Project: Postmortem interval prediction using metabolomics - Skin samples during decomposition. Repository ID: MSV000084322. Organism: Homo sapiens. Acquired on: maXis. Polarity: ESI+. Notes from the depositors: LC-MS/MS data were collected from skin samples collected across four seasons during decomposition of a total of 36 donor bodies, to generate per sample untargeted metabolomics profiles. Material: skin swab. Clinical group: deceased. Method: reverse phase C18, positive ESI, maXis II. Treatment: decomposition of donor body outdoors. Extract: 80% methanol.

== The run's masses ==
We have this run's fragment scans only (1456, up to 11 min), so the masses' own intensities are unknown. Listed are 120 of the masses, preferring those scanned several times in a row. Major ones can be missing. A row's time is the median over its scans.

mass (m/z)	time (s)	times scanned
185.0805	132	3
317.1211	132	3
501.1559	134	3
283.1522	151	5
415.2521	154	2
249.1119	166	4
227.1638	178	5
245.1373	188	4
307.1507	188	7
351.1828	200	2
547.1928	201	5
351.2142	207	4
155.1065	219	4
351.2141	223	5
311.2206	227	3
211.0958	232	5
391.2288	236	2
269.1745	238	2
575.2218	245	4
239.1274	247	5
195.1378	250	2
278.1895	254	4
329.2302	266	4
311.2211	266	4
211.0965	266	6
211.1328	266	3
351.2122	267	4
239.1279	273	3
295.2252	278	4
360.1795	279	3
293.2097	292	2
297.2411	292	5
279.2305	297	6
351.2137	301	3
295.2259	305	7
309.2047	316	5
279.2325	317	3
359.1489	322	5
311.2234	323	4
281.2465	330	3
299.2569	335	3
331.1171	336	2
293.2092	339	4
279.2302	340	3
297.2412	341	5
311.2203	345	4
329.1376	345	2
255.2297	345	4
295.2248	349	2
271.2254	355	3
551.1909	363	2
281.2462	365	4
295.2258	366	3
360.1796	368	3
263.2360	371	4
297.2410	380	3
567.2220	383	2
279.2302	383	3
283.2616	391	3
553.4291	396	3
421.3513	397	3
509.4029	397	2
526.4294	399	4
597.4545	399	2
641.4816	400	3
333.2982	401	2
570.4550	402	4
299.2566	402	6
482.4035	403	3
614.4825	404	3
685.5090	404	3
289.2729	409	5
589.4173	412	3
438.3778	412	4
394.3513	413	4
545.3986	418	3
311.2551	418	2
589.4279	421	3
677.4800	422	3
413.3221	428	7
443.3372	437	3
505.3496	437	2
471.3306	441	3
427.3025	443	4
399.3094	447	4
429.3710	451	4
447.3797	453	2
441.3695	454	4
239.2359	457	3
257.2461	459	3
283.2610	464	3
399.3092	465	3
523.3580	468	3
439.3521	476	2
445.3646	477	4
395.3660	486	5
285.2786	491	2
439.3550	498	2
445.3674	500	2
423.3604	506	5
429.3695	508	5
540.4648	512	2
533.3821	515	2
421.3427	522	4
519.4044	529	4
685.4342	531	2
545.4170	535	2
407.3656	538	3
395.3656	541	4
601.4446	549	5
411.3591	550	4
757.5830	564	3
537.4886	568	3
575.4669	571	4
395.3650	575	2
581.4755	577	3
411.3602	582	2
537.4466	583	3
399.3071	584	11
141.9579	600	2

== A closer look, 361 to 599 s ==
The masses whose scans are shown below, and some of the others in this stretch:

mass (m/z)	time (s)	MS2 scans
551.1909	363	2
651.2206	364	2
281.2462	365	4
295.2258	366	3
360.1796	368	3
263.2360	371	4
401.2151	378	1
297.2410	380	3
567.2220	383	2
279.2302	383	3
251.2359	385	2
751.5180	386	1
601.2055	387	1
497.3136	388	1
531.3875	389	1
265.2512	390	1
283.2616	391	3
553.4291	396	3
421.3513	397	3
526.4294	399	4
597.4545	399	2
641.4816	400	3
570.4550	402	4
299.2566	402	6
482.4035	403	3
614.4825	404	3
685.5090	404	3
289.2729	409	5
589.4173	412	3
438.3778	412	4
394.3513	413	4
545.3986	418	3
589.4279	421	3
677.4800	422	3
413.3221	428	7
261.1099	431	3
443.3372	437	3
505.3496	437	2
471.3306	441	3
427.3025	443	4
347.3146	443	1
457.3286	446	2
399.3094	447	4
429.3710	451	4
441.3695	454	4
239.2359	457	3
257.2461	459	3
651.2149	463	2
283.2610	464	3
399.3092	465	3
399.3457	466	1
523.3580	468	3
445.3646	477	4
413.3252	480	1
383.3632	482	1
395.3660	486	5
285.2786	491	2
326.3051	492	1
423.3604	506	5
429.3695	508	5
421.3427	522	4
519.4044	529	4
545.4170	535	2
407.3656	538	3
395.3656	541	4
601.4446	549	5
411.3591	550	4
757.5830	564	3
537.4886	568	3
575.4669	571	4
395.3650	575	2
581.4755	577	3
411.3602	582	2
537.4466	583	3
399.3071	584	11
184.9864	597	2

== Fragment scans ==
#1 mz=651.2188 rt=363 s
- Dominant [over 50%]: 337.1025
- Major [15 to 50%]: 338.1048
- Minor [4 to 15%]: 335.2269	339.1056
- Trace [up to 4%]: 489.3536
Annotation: Ion formula C36H36NaO10+; adduct and structure open.

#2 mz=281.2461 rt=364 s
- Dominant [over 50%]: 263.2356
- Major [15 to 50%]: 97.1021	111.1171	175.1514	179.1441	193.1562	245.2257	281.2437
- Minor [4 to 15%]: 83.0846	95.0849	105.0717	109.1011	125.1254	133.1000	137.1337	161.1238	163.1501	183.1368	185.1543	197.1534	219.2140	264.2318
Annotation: Ion formula C18H33O2+; adduct and structure open. Likely class: Fatty Acyls.
Peak formulas, by exact mass:
- 83.0846: C6H11+
- 95.0849: C7H11+
- 97.1021: C7H13+
- 105.0717: C8H9+
- 109.1011: C8H13+
- 111.1171: C8H15+
- 133.1000: C10H13+
- 137.1337: C10H17+
- 179.1441: C12H19O+
- 183.1368: C11H19O2+ (loss of C7H14)
- 185.1543: C11H21O2+ (loss of C7H12)
- 197.1534: C12H21O2+ (loss of C6H12)
- 245.2257: C18H29+ (loss of 2 H2O)
- 263.2356: C18H31O+ (loss of H2O)

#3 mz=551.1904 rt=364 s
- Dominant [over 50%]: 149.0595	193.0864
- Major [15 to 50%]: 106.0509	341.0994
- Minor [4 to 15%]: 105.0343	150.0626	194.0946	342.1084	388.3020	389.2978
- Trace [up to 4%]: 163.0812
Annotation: Ion C30H31O10+, likely [M+H]+ of C30H30O10; structure open. Likely class: Benzene and substituted derivatives.
Structure candidates for C30H30O10 [M+H]+, most likely first:
- O=C(OCCOCCOC(=O)c1ccccc1C(=O)OCCOCCOC(=O)c1ccccc1)c1ccccc1 (in silico), p=0.22
- other, p=0.78
Peak formulas, by exact mass:
- 105.0343: C7H5O+
- 149.0595: C9H9O2+
- 193.0864: C11H13O3+
- 341.0994: C19H17O6+

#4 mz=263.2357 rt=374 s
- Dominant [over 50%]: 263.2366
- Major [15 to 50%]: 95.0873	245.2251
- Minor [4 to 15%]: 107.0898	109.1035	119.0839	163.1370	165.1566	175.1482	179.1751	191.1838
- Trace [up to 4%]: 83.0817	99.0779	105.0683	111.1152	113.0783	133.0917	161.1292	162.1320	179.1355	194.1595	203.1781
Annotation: Ion formula C18H31O+; adduct and structure open.
Peak formulas, by exact mass:
- 95.0873: C7H11+
- 105.0683: C8H9+
- 111.1152: C8H15+
- 119.0839: C9H11+
- 175.1482: C13H19+ (loss of C5H12O)
- 203.1781: C15H23+ (loss of C3H8O)
- 245.2251: C18H29+ (loss of H2O)
- 263.2366: precursor

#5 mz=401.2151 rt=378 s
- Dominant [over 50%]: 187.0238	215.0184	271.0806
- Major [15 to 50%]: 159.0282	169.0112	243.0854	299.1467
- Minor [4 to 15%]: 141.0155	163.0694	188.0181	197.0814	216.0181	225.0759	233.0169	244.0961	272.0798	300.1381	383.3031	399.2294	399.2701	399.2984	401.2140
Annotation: Ion C20H33O8+, likely [M+H]+ of C20H32O8; structure open. Likely class: Carboxylic acids and derivatives.
Peak formulas, by exact mass:
- 159.0282: C6H7O5+
- 187.0238: C7H7O6+
- 197.0814: C10H13O4+
- 215.0184: C8H7O7+
- 225.0759: C11H13O5+
- 243.0854: C11H15O6+
- 271.0806: C12H15O7+
- 299.1467: C15H23O6+
- 401.2140: precursor

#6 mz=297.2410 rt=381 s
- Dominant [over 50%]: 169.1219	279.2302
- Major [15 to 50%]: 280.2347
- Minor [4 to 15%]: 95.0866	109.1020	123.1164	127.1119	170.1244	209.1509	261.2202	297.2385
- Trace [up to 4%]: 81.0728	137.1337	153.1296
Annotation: Ion formula C18H33O3+; adduct and structure open.
Peak formulas, by exact mass:
- 95.0866: C7H11+
- 109.1020: C8H13+
- 123.1164: C9H15+
- 127.1119: C8H15O+
- 169.1219: C10H17O2+
- 261.2202: C18H29O+ (loss of 2 H2O)
- 279.2302: C18H31O2+ (loss of H2O)

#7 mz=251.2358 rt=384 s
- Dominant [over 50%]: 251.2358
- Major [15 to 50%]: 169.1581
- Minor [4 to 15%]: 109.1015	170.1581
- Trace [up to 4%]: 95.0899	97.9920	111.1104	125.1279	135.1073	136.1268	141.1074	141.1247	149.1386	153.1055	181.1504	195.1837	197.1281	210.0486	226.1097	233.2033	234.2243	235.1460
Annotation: Tentative composition C17H31O+.
Structure candidates for C17H30O [M+H]+, most likely first:
- 12-(2-Cyclopenten-1-yl)-2-dodecanone, CC(=O)CCCCCCCCCCC1C=CCC1, p=0.05
- 1,1-dicyclohexyl-3-methylbutan-2-one, CC(C)C(=O)C(C1CCCCC1)C1CCCCC1, p=0.04
- 2,4-dicyclohexylpentan-3-one, CC(C(=O)C(C)C1CCCCC1)C1CCCCC1, p=0.03
- undec-10-ynoxycyclohexane, C#CCCCCCCCCCOC1CCCCC1, p=0.03
- other, p=0.85
Peak formulas, by exact mass:
- 109.1015: C8H13+
- 169.1581: C11H21O+ (loss of C6H10)
- 251.2358: precursor

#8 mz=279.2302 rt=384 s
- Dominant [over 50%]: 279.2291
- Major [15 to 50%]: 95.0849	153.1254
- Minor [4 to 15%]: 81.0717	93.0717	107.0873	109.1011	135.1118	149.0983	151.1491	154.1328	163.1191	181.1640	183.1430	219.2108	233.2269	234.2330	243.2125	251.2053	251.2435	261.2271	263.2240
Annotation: Ion formula C18H31O2+; adduct and structure open.

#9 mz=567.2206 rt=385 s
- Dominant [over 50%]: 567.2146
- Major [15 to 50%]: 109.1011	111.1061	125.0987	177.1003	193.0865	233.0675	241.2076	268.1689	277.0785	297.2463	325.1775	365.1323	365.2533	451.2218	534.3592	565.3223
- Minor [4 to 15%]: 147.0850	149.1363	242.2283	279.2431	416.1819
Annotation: Tentative composition C29H36NaO10+. A better scan would help confirm this.

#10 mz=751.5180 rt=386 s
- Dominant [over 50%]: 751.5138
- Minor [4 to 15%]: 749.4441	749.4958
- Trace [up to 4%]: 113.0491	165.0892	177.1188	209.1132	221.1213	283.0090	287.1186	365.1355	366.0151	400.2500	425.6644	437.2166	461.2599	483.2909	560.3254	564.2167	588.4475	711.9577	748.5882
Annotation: Tentative composition C37H76NaO13+. Another ion of the same compound would help confirm this.

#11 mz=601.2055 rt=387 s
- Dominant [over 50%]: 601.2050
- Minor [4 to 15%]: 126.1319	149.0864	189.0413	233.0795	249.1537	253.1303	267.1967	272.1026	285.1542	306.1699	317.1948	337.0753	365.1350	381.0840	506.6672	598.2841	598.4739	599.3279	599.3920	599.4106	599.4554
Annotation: Tentative composition C32H34NaO10+. Another ion of the same compound would help confirm this.

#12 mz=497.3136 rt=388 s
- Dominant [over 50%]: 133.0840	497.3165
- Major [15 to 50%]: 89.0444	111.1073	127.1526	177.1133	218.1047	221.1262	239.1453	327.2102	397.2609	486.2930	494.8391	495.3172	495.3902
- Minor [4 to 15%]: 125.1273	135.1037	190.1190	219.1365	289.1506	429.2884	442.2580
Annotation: No confident match or formula.

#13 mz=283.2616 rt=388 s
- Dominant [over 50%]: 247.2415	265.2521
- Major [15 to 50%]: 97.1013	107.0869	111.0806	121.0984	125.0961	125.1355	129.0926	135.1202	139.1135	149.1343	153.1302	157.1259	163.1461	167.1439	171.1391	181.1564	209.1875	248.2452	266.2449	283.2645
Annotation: Ion formula C18H35O2+; adduct and structure open.
Peak formulas, by exact mass:
- 97.1013: C7H13+
- 107.0869: C8H11+
- 111.0806: C7H11O+
- 125.0961: C8H13O+
- 129.0926: C7H13O2+
- 139.1135: C9H15O+
- 149.1343: C11H17+
- 167.1439: C11H19O+
- 171.1391: C10H19O2+
- 247.2415: C18H31+ (loss of 2 H2O)
- 265.2521: C18H33O+ (loss of H2O)
- 283.2645: precursor

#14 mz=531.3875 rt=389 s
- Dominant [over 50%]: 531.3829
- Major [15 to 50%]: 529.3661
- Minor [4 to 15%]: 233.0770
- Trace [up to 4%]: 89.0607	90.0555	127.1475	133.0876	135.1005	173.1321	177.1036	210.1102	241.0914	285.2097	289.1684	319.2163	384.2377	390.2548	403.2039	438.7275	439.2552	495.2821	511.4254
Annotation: Tentative composition C27H56NaO8+. Another ion of the same compound would help confirm this.

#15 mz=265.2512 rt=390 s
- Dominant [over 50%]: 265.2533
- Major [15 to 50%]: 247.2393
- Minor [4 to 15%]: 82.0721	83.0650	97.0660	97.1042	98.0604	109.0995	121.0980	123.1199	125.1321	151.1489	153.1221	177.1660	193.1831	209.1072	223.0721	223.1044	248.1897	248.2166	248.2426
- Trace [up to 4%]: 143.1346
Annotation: Tentative composition C18H33O+.

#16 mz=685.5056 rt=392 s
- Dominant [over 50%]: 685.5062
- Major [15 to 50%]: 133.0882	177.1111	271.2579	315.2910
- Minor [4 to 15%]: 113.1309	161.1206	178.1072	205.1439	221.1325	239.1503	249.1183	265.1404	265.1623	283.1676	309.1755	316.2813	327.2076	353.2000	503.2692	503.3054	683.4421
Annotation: Tentative composition C35H73O12+. A better scan would help confirm this.

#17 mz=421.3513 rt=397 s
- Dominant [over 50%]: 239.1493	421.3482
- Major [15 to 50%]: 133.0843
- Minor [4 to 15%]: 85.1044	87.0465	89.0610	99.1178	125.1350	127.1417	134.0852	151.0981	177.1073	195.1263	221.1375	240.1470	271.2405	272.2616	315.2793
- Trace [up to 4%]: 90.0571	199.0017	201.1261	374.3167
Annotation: Ion C23H49O6+, likely [M+H]+ of C23H48O6; structure open. Likely class: Organooxygen compounds.
Structure candidates for C23H48O6 [M+H]+, most likely first:
- 2-[2-[2-[2-(2-tridecoxyethoxy)ethoxy]ethoxy]ethoxy]ethanol, CCCCCCCCCCCCCOCCOCCOCCOCCOCCO, p=0.46
- CC(C)CC(C)CC(C)CC(C)COCCOCCOCCOCCOCCO, p=0.04
- CC(C)CC(C)CCCC(C)CCOCCOCCOCCOCCOCCO, p=0.03
- other, p=0.47
Peak formulas, by exact mass:
- 99.1178: C7H15+
- 151.0981: C6H15O4+
- 239.1493: C10H23O6+
- 421.3482: precursor

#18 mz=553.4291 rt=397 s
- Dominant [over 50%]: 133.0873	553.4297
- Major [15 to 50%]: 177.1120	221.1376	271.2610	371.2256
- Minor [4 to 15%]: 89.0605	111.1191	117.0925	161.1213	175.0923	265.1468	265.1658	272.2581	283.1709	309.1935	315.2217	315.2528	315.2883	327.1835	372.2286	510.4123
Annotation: Ion C29H61O9+, likely [M+H]+ of C29H60O9; structure open. Likely class: Organooxygen compounds.
Structure candidates for C29H60O9 [M+H]+, most likely first:
- CCCCCCCCCCCCCOCCOCCOCCOCCOCCOCCOCCOCCO, p=0.36
- CC(C)CCCCCCCCCCOCCOCCOCCOCCOCCOCCOCCOCCO, p=0.05
- other, p=0.59
Peak formulas, by exact mass:
- 89.0605: C4H9O2+
- 117.0925: C6H13O2+
- 133.0873: C6H13O3+
- 177.1120: C8H17O4+
- 221.1376: C10H21O5+
- 265.1658: C12H25O6+
- 271.2610: C17H35O2+
- 309.1935: C14H29O7+
- 315.2883: C19H39O3+
- 371.2256: C16H35O9+
- 553.4297: precursor

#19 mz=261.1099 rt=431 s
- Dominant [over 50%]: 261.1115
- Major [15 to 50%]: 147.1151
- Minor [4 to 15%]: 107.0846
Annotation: Ion C13H18NaO4+, likely [M+Na]+ of C13H18O4; structure open. Likely class: Benzene and substituted derivatives. Another ion of the same compound would help confirm this.

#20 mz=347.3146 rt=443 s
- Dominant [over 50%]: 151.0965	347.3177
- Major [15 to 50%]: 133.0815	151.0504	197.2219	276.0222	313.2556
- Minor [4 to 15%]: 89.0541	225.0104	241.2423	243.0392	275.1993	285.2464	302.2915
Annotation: Tentative composition C20H43O4+. This spectrum alone may not be enough to confirm it.

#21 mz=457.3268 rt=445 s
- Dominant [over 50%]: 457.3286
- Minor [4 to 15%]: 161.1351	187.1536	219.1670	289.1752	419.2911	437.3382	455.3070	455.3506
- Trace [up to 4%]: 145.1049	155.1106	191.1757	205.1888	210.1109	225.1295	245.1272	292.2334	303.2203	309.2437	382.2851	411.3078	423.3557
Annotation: Tentative composition C27H46NaO4+. Another ion of the same compound would help confirm this.

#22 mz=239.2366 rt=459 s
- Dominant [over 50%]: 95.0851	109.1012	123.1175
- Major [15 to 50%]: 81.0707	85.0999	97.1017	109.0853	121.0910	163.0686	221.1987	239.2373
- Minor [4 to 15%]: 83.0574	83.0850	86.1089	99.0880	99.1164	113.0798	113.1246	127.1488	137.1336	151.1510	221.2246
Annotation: Ion formula C16H31O+; adduct and structure open.
Peak formulas, by exact mass:
- 81.0707: C6H9+
- 83.0850: C6H11+
- 85.0999: C6H13+
- 95.0851: C7H11+
- 97.1017: C7H13+
- 99.1164: C7H15+
- 109.1012: C8H13+
- 123.1175: C9H15+
- 127.1488: C9H19+
- 137.1336: C10H17+
- 221.2246: C16H29+ (loss of H2O)
- 239.2373: precursor

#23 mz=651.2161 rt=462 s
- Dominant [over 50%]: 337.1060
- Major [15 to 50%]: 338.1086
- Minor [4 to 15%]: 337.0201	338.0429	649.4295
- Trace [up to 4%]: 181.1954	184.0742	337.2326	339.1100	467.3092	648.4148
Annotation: Ion formula C36H36NaO10+; adduct and structure open.

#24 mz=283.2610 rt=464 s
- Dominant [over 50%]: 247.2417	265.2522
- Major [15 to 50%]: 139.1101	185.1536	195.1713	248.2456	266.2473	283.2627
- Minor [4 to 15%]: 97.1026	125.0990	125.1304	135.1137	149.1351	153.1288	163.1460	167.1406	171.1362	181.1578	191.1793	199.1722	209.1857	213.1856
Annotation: Ion formula C18H35O2+; adduct and structure open.
Peak formulas, by exact mass:
- 97.1026: C7H13+
- 139.1101: C9H15O+
- 153.1288: C10H17O+
- 171.1362: C10H19O2+
- 181.1578: C12H21O+
- 185.1536: C11H21O2+ (loss of C7H14)
- 213.1856: C13H25O2+ (loss of C5H10)
- 247.2417: C18H31+ (loss of 2 H2O)
- 265.2522: C18H33O+ (loss of H2O)
- 283.2627: precursor

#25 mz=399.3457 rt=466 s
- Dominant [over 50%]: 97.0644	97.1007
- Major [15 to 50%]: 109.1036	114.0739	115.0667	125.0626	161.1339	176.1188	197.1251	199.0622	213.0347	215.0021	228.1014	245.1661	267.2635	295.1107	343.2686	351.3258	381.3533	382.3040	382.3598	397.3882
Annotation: Tentative composition C24H47O4+. Much of the strong signal is not assigned to this ion.

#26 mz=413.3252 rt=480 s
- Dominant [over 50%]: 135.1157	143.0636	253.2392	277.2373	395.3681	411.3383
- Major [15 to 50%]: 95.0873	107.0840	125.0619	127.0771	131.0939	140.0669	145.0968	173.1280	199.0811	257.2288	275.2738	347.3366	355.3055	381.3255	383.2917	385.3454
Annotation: Fragments with one fitting formula: 127.0771 C7H11O2+, 95.0873 C7H11+.

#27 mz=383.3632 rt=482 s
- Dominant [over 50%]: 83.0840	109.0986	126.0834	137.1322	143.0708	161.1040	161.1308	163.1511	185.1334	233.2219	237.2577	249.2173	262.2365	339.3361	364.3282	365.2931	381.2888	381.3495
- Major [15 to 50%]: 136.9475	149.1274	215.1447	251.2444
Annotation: Fragments with one fitting formula: 149.1274 C6H17N2O2+, 83.0840 C6H11+.

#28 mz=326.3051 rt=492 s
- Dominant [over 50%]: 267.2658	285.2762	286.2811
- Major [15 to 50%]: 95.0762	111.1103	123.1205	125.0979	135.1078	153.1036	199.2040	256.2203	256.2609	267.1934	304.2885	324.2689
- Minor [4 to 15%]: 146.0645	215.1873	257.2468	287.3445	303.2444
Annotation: Ion formula C20H40NO2+; adduct and structure open.

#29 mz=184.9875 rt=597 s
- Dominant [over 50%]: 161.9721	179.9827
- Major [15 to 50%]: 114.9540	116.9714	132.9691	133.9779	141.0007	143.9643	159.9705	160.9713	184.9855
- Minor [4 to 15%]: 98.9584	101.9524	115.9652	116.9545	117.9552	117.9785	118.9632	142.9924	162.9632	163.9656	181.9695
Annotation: Likely inorganic or metal-containing ion. A better scan would help confirm this.

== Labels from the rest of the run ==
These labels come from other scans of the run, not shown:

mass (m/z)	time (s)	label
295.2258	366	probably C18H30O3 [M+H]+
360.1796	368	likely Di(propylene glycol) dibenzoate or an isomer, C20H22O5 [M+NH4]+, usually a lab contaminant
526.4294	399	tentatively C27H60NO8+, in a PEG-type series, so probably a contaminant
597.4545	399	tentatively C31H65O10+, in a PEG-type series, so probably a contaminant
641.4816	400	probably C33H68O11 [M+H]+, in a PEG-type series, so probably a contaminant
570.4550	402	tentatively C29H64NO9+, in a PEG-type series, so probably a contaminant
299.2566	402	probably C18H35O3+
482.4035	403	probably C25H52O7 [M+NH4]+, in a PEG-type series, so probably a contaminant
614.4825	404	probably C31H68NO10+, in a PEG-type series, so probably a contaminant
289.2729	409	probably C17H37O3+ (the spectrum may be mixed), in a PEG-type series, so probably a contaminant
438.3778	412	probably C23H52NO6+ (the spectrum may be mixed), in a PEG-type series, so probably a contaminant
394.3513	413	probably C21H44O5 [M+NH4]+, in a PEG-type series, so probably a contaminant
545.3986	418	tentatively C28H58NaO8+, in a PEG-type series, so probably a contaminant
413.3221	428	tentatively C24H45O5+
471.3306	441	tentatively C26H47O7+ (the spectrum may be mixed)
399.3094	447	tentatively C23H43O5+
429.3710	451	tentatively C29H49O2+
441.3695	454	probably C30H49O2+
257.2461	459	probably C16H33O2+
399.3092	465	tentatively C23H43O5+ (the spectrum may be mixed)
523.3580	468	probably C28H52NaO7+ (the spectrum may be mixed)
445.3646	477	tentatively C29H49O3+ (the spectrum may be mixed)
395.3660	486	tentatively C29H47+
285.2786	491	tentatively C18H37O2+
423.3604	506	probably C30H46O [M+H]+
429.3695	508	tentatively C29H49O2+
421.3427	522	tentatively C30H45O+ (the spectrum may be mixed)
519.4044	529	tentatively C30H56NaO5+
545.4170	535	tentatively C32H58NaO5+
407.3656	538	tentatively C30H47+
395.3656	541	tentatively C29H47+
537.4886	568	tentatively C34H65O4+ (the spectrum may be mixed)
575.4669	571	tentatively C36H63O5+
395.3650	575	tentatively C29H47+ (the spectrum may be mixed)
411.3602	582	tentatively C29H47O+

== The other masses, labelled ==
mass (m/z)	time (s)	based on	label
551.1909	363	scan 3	probably C30H30O10 [M+H]+
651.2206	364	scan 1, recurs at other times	C36H36NaO10+ (perhaps background, or a peak's tail)
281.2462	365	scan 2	C18H33O2+
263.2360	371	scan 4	C18H31O+
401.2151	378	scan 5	probably C20H32O8 [M+H]+
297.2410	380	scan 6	C18H33O3+
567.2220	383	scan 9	tentatively C29H36NaO10+
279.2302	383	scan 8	probably C18H31O2+
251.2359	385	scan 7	tentatively C17H31O+
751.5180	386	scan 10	tentatively C37H76NaO13+
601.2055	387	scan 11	tentatively C32H34NaO10+
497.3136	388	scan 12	unlabelled
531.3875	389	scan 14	tentatively C27H56NaO8+
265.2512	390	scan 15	tentatively C18H33O+
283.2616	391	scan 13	C18H35O2+
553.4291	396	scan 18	probably C29H60O9 [M+H]+, in a PEG-type series, so probably a contaminant
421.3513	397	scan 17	probably C23H48O6 [M+H]+, in a PEG-type series, so probably a contaminant
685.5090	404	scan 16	tentatively C35H73O12+, in a PEG-type series, so probably a contaminant
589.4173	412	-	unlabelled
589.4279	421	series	probably a PEG-type polymer or detergent, one of a series 44.026 Da apart in neutral mass
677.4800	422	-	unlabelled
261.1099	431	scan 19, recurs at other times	probably C13H18O4 [M+Na]+ (perhaps background, or a peak's tail)
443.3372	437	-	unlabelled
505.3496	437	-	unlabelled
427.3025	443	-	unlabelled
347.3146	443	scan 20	tentatively C20H43O4+
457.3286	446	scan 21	tentatively C27H46NaO4+
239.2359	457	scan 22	C16H31O+
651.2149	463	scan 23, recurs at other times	C36H36NaO10+ (perhaps background, or a peak's tail)
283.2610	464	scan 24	C18H35O2+
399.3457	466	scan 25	tentatively C24H47O4+ (the spectrum may be mixed)
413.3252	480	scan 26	unlabelled
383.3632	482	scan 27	unlabelled
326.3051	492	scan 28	probably C20H40NO2+
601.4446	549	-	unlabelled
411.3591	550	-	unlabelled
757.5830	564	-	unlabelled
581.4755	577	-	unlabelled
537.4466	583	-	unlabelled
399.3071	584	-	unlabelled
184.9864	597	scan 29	probably an inorganic or metal-containing ion